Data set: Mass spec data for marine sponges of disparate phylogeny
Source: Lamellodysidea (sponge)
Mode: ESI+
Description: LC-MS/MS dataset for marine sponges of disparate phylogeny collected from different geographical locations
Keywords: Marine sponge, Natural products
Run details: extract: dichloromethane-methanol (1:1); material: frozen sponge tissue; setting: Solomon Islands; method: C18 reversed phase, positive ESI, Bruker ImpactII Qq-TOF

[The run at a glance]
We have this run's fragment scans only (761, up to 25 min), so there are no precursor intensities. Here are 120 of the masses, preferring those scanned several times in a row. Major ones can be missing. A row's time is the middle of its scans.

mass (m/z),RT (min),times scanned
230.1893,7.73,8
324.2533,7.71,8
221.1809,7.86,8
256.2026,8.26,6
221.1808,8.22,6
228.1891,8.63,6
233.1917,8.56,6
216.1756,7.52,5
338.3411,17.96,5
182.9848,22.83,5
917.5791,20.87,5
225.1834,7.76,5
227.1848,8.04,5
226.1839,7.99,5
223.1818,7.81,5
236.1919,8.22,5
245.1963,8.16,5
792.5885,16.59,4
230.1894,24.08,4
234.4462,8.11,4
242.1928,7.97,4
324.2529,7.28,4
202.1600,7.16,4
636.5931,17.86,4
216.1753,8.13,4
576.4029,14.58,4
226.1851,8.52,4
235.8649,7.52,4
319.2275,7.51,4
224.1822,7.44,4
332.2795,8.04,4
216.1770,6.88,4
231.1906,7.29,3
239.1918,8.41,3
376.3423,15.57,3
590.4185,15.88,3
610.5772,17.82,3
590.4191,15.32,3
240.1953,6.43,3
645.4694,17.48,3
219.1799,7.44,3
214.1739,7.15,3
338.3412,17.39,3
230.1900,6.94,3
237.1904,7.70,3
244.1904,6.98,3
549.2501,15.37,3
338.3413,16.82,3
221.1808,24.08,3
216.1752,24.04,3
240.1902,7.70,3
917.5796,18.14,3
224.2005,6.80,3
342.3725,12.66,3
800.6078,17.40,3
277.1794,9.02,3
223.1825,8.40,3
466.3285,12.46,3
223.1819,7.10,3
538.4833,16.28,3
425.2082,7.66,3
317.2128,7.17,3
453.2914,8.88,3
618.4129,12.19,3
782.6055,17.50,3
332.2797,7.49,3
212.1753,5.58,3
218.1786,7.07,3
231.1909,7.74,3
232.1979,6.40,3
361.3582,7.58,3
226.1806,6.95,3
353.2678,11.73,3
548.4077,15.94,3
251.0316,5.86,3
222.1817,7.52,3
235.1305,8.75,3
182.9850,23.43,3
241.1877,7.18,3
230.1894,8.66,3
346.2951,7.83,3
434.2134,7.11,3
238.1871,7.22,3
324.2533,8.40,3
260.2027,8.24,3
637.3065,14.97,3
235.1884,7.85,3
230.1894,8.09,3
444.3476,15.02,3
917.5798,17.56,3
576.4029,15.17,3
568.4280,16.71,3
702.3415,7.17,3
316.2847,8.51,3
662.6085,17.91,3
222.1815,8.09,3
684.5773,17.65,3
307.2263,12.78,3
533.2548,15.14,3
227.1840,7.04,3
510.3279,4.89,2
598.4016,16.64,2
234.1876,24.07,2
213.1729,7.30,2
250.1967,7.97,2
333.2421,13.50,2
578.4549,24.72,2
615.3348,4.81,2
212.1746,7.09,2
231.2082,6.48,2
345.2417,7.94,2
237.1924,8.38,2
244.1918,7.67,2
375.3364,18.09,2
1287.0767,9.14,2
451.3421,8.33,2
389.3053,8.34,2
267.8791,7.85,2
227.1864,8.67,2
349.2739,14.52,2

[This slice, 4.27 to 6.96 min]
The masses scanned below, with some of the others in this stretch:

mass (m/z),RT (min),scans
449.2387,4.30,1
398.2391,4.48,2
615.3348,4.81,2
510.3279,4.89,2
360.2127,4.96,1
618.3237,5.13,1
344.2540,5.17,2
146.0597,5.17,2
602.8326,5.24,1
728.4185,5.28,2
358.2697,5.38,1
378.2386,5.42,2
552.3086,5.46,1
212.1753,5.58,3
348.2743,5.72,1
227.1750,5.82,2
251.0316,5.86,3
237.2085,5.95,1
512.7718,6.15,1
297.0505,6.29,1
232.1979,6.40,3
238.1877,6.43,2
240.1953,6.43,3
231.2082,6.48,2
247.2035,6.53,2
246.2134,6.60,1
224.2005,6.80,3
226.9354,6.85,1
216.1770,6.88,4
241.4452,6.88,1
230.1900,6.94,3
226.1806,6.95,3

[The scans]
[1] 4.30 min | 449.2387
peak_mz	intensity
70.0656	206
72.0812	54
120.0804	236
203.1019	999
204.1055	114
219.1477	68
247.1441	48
Ion C22H33N4O6+, likely [M+H]+ of C22H32N4O6; structure open. Estimated probability 0.98. Likely class: Polypeptides.
Annotated peaks:
m/z 70.0656 C4H8N+
m/z 72.0812 C4H10N+
m/z 203.1019 C8H15N2O4+
m/z 247.1441 C14H19N2O2+
Possible structures for C22H32N4O6 [M+H]+ (probability):
CC(C)C(N)C(=O)NC(Cc1ccccc1)C(=O)N1CCCC1C(=O)NC(CO)C(=O)O (in silico): 0.21
not listed: 0.79

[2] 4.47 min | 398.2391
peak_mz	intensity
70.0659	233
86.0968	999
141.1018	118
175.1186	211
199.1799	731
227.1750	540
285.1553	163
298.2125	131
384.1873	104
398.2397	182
Fragments with one fitting formula: 141.1018 C7H13N2O+, 86.0968 C5H12N+. Candidate ion formulas, none certain: C18H32N5O5+, score 0.15.

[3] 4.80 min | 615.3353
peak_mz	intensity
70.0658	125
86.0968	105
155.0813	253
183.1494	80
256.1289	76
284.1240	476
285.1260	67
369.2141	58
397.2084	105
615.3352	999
Fragments with one fitting formula: 155.0813 C7H11N2O2+, 86.0968 C5H12N+.

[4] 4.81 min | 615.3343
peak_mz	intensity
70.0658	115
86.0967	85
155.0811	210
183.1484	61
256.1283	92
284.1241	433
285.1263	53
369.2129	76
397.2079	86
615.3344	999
Fragments with one fitting formula: 155.0811 C7H11N2O2+, 86.0967 C5H12N+. Candidate ion formulas, none certain: C27H47N6O10+, score 0.10.

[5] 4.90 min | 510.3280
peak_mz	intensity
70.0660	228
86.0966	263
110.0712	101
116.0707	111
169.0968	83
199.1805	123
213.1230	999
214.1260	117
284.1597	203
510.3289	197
Ion C25H44N5O6+, likely [M+H]+ of C25H43N5O6; structure open. Estimated probability 1.00. Likely class: Polypeptides.
Annotated peaks:
m/z 70.0660 C4H8N+
m/z 86.0966 C5H12N+
m/z 110.0712 C5H8N3+
m/z 116.0707 C5H10NO2+
m/z 169.0968 C8H13N2O2+
m/z 199.1805 C11H23N2O+
m/z 213.1230 C10H17N2O3+
m/z 284.1597 C13H22N3O4+
m/z 510.3289 C25H44N5O6+ precursor

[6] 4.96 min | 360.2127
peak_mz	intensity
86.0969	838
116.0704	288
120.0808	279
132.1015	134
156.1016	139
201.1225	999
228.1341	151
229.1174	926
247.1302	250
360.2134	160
Ion C16H30N3O6+, likely [M+H]+ of C16H29N3O6; structure open. Estimated probability 0.96.
Annotated peaks:
m/z 86.0969 C5H12N+
m/z 116.0704 C5H10NO2+
m/z 132.1015 C6H14NO2+
m/z 156.1016 C8H14NO2+
m/z 201.1225 C9H17N2O3+
m/z 228.1341 C10H18N3O3+
m/z 229.1174 C10H17N2O4+
m/z 360.2134 C16H30N3O6+ precursor
Possible structures for C16H29N3O6 [M+H]+ (probability):
Ile-Asp-Ile, CCC(C)C(N)C(=O)NC(CC(=O)O)C(=O)NC(C(=O)O)C(C)CC: 0.13
Leu-Asp-Ile, CCC(C)C(NC(=O)C(CC(=O)O)NC(=O)C(N)CC(C)C)C(=O)O: 0.08
Ile-Asp-Leu, CCC(C)C(N)C(=O)NC(CC(=O)O)C(=O)NC(CC(C)C)C(=O)O: 0.06
Leu-Asp-Leu, CC(C)CC(N)C(=O)NC(CC(=O)O)C(=O)NC(CC(C)C)C(=O)O: 0.06
not listed: 0.67

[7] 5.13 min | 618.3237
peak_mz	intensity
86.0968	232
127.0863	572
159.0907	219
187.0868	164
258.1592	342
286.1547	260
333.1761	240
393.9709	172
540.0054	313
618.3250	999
Ion C29H44N7O8+, likely [M+H]+ of C29H43N7O8; structure open. Estimated probability 0.96. Likely class: Polypeptides.
Annotated peaks:
m/z 86.0968 C5H12N+
m/z 127.0863 C6H11N2O+
m/z 159.0907 C10H11N2+
m/z 187.0868 C11H11N2O+
m/z 258.1592 C15H20N3O+
m/z 286.1547 C16H20N3O2+
m/z 333.1761 C13H25N4O6+
m/z 618.3250 C29H44N7O8+ precursor

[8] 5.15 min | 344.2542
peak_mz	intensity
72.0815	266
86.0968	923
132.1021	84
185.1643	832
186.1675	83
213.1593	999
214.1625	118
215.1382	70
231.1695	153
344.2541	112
Ion C17H34N3O4+, likely [M+H]+ of C17H33N3O4; structure open. Estimated probability 0.98. Likely class: Polypeptides.
Annotated peaks:
m/z 72.0815 C4H10N+
m/z 86.0968 C5H12N+
m/z 132.1021 C6H14NO2+
m/z 185.1643 C10H21N2O+
m/z 213.1593 C11H21N2O2+
m/z 215.1382 C10H19N2O3+
m/z 231.1695 C11H23N2O3+
m/z 344.2541 C17H34N3O4+ precursor
Possible structures for C17H33N3O4 [M+H]+ (probability):
Val-Ile-Ile, CCC(C)C(NC(=O)C(NC(=O)C(N)C(C)C)C(C)CC)C(=O)O: 0.06
Val-Ile-Leu, CCC(C)C(NC(=O)C(N)C(C)C)C(=O)NC(CC(C)C)C(=O)O: 0.04
Val-Leu-Ile, CCC(C)C(NC(=O)C(CC(C)C)NC(=O)C(N)C(C)C)C(=O)O: 0.03
not listed: 0.87

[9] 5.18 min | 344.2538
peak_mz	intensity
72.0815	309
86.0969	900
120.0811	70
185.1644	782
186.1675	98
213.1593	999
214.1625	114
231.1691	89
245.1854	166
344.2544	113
Ion C17H34N3O4+, likely [M+H]+ of C17H33N3O4; structure open. Estimated probability 0.98. Likely class: Polypeptides.
Annotated peaks:
m/z 72.0815 C4H10N+
m/z 86.0969 C5H12N+
m/z 185.1644 C10H21N2O+
m/z 213.1593 C11H21N2O2+
m/z 231.1691 C11H23N2O3+
m/z 245.1854 C12H25N2O3+ (C5H9NO lost)
m/z 344.2544 C17H34N3O4+ precursor
Possible structures for C17H33N3O4 [M+H]+ (probability):
Val-Ile-Ile, CCC(C)C(NC(=O)C(NC(=O)C(N)C(C)C)C(C)CC)C(=O)O: 0.06
Val-Ile-Leu, CCC(C)C(NC(=O)C(N)C(C)C)C(=O)NC(CC(C)C)C(=O)O: 0.04
Val-Leu-Ile, CCC(C)C(NC(=O)C(CC(C)C)NC(=O)C(N)C(C)C)C(=O)O: 0.03
not listed: 0.87

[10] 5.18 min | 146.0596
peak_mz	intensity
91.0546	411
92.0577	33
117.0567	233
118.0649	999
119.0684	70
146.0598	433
Ion formula C9H8NO+; adduct and structure open. Estimated probability 1.00.
Annotated peaks:
m/z 91.0546 C7H7+ (C2HNO lost)
m/z 117.0567 C8H7N+•
m/z 118.0649 C8H8N+ (CO lost)
m/z 146.0598 C9H8NO+ precursor

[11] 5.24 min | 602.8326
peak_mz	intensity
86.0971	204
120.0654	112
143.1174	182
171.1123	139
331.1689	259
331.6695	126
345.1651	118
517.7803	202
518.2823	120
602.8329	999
Fragments with one fitting formula: 171.1123 C8H15N2O2+, 143.1174 C7H15N2O+.

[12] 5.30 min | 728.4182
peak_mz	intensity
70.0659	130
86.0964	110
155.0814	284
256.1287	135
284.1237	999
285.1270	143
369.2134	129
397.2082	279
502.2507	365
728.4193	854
Fragments with one fitting formula: 155.0814 C7H11N2O2+, 86.0964 C5H12N+.

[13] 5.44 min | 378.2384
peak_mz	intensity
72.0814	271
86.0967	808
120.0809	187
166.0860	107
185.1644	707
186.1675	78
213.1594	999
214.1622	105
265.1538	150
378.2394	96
Ion C20H32N3O4+, likely [M+H]+ of C20H31N3O4; structure open. Estimated probability 0.98. Likely class: Polypeptides.
Annotated peaks:
m/z 72.0814 C4H10N+
m/z 86.0967 C5H12N+
m/z 166.0860 C9H12NO2+
m/z 185.1644 C10H21N2O+
m/z 213.1594 C11H21N2O2+
m/z 265.1538 C14H21N2O3+
m/z 378.2394 C20H32N3O4+ precursor
Possible structures for C20H31N3O4 [M+H]+ (probability):
Ile-Val-Phe, CCC(C)C(N)C(=O)NC(C(=O)NC(Cc1ccccc1)C(=O)O)C(C)C: 0.44
Leu-Val-Phe, CC(C)CC(N)C(=O)NC(C(=O)NC(Cc1ccccc1)C(=O)O)C(C)C: 0.04
Val-Ile-Phe, CCC(C)C(NC(=O)C(N)C(C)C)C(=O)NC(Cc1ccccc1)C(=O)O: 0.03
not listed: 0.49

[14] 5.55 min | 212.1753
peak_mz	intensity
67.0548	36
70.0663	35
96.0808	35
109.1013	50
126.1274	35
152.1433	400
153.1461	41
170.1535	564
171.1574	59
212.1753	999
Ion C11H22N3O+, likely [M+H]+ of C11H21N3O; structure open. Estimated probability 0.80.
Annotated peaks:
m/z 67.0548 C5H7+
m/z 96.0808 C6H10N+
m/z 109.1013 C8H13+
m/z 126.1274 C8H16N+ (C3H6N2O lost)
m/z 152.1433 C10H18N+ (CH4N2O lost)
m/z 170.1535 C10H20NO+ (CH2N2 lost)
m/z 212.1753 C11H22N3O+ precursor

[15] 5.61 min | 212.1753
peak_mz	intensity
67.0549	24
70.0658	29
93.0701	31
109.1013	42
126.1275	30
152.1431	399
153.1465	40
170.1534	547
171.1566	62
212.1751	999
Ion C11H22N3O+, likely [M+H]+ of C11H21N3O; structure open. Estimated probability 0.76.
Annotated peaks:
m/z 67.0549 C5H7+
m/z 70.0658 C4H8N+
m/z 93.0701 C7H9+
m/z 109.1013 C8H13+
m/z 126.1275 C8H16N+ (C3H6N2O lost)
m/z 152.1431 C10H18N+ (CH4N2O lost)
m/z 170.1534 C10H20NO+ (CH2N2 lost)
m/z 212.1751 C11H22N3O+ precursor
Possible structures for C11H21N3O [M+H]+ (probability):
6-epi-monanchorin, CCCCCC1OC2CCC1NC(=N)N2: 0.41
5-pentyl-9-oxa-2,4-diazabicyclo[4.2.1]non-2-en-3-amine, CCCCCC1N=C(N)NC2CCC1O2: 0.13
not listed: 0.46

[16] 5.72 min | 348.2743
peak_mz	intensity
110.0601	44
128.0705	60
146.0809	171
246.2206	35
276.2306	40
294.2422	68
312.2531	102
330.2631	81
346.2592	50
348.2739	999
Ion C18H38NO5+, likely [M+H]+ of C18H37NO5; structure open. Estimated probability 0.96.
Annotated peaks:
m/z 110.0601 C6H8NO+
m/z 128.0705 C6H10NO2+
m/z 146.0809 C6H12NO3+
m/z 246.2206 C17H28N+
m/z 294.2422 C18H32NO2+ (3 H2O lost)
m/z 312.2531 C18H34NO3+ (2 H2O lost)
m/z 330.2631 C18H36NO4+ (H2O lost)
m/z 348.2739 C18H38NO5+ precursor

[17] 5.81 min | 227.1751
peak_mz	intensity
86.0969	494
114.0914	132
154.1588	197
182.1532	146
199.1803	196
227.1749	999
[M+H]+ of C12H22N2O2; a weak lead is Cyclo(L-leucyl-leucyl), CC(C)CC1NC(=O)C(CC(C)C)NC1=O or something close to it. Estimated probability 0.51. Likely class: Carboxylic acids and derivatives.
Annotated peaks:
m/z 86.0969 C5H12N+
m/z 114.0914 C6H12NO+
m/z 154.1588 C10H20N+ (C2H3NO2 lost)
m/z 182.1532 C11H20NO+ (CH3NO lost)
m/z 199.1803 C11H23N2O+ (CO lost)
m/z 227.1749 C12H23N2O2+ precursor

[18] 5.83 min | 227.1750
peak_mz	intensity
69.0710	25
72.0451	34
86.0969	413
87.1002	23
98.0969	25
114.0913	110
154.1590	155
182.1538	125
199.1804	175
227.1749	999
Ion formula C12H23N2O2+; adduct and structure open. Estimated probability 1.00. Likely class: Carboxylic acids and derivatives.
Annotated peaks:
m/z 72.0451 C3H6NO+
m/z 86.0969 C5H12N+
m/z 98.0969 C6H12N+
m/z 114.0913 C6H12NO+
m/z 154.1590 C10H20N+ (C2H3NO2 lost)
m/z 182.1538 C11H20NO+ (CH3NO lost)
m/z 199.1804 C11H23N2O+ (CO lost)
m/z 227.1749 C12H23N2O2+ precursor

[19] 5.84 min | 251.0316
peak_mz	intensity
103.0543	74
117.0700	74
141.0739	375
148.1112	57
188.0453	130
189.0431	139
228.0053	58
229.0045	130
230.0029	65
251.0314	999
No confident match or formula.

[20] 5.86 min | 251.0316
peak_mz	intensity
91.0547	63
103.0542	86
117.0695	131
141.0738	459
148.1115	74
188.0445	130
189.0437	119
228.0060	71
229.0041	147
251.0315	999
Fragments with one fitting formula: 91.0547 C7H7+.

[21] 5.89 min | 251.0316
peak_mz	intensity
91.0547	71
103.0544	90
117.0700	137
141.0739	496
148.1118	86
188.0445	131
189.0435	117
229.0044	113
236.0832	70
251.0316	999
Fragments with one fitting formula: 91.0547 C7H7+.

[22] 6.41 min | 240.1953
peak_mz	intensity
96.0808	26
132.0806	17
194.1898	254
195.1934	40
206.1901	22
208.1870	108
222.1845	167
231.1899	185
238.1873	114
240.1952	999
Best ion formula, uncertain: C14H26NO2+.

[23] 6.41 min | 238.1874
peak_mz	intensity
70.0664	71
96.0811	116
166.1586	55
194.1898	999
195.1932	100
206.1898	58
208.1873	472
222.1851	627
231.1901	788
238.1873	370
Unassigned.

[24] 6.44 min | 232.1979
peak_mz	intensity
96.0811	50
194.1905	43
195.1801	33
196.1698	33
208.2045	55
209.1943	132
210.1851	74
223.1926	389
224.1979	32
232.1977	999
Unassigned.

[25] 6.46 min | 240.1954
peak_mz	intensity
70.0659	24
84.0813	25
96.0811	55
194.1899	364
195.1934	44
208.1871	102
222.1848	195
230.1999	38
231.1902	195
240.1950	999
Best ion formula, uncertain: C14H26NO2+. Estimated probability 0.66.
Annotated peaks:
m/z 70.0659 C4H8N+
m/z 84.0813 C5H10N+
m/z 96.0811 C6H10N+
m/z 194.1899 C13H24N+ (CH2O2 lost)
m/z 222.1848 C14H24NO+ (H2O lost)
m/z 240.1950 C14H26NO2+ precursor

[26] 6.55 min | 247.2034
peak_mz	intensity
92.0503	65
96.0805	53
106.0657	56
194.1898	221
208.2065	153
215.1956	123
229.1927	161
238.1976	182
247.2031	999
Losses from the precursor: H2O to 229.1927.

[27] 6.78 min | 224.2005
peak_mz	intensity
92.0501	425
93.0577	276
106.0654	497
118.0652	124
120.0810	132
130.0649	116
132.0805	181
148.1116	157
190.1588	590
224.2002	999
No confident match or formula.

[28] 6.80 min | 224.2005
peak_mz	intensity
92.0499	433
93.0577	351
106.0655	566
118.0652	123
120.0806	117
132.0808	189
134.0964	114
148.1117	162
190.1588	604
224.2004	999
Candidate ion formulas, none certain: C14H26NO+, score 0.84. The first would be C14H25NO as [M+H]+. If C14H26NO+: peaks explained: 106.0655 C7H8N+, 92.0499 C6H6N+.

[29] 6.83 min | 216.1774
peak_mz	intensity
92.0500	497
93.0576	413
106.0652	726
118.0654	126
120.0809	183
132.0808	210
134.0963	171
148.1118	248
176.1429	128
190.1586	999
Ion C15H22N+, likely [M+H]+ of C15H21N; structure open. Estimated probability 0.76.
Annotated peaks:
m/z 92.0500 C6H6N+
m/z 93.0576 C6H7N+•
m/z 106.0652 C7H8N+
m/z 118.0654 C8H8N+ (C7H14 lost)

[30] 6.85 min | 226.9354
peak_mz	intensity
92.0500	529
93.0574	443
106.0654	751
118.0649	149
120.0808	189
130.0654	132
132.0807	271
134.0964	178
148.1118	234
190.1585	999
Not annotated.

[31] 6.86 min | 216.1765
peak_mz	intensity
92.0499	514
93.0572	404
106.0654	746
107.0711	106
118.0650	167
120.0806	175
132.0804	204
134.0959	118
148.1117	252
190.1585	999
Ion C15H22N+, likely [M+H]+ of C15H21N; structure open. Estimated probability 0.76.
Annotated peaks:
m/z 92.0499 C6H6N+
m/z 93.0572 C6H7N+•
m/z 106.0654 C7H8N+
m/z 118.0650 C8H8N+ (C7H14 lost)

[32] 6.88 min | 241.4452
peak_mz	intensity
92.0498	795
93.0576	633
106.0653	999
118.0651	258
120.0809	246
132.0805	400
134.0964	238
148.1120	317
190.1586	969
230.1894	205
Unassigned.

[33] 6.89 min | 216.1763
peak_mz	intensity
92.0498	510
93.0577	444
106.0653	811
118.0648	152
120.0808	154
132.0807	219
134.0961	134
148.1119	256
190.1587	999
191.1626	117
Ion C15H22N+, likely [M+H]+ of C15H21N; structure open. Estimated probability 0.76.
Annotated peaks:
m/z 92.0498 C6H6N+
m/z 93.0577 C6H7N+•
m/z 106.0653 C7H8N+
m/z 118.0648 C8H8N+ (C7H14 lost)

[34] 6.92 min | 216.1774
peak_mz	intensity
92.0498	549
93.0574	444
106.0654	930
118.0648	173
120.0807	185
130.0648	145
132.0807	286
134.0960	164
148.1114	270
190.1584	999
Ion C15H22N+, likely [M+H]+ of C15H21N; structure open. Estimated probability 0.76.
Annotated peaks:
m/z 92.0498 C6H6N+
m/z 93.0574 C6H7N+•
m/z 106.0654 C7H8N+
m/z 118.0648 C8H8N+ (C7H14 lost)
m/z 130.0648 C9H8N+ (C6H14 lost)

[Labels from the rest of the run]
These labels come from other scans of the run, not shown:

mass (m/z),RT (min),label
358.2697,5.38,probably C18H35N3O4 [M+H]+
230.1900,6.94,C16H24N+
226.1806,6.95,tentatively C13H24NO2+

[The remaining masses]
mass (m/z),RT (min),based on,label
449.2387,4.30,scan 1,probably C22H32N4O6 [M+H]+
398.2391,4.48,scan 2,unassigned
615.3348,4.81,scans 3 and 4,unassigned
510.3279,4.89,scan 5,probably C25H43N5O6 [M+H]+
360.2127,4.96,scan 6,probably C16H29N3O6 [M+H]+
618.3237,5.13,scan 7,probably C29H43N7O8 [M+H]+
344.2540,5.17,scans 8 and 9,probably C17H33N3O4 [M+H]+
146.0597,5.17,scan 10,C9H8NO+
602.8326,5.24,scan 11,unassigned
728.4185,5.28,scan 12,unassigned
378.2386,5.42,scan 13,probably C20H31N3O4 [M+H]+
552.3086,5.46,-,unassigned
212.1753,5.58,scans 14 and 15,probably C11H21N3O [M+H]+
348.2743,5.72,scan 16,probably C18H37NO5 [M+H]+
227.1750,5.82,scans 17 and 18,"tentatively Cyclo(L-leucyl-leucyl) or an isomer, C12H22N2O2 [M+H]+"
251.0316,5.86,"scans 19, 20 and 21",unassigned
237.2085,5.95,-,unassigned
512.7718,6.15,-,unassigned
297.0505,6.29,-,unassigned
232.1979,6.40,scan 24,unassigned
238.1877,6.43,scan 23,unassigned
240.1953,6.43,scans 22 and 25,tentatively C14H26NO2+
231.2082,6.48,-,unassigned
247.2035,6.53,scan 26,unassigned
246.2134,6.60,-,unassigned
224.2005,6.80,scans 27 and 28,unassigned
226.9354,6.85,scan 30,unassigned
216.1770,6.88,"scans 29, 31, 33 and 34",probably C15H21N [M+H]+
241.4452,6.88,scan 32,unassigned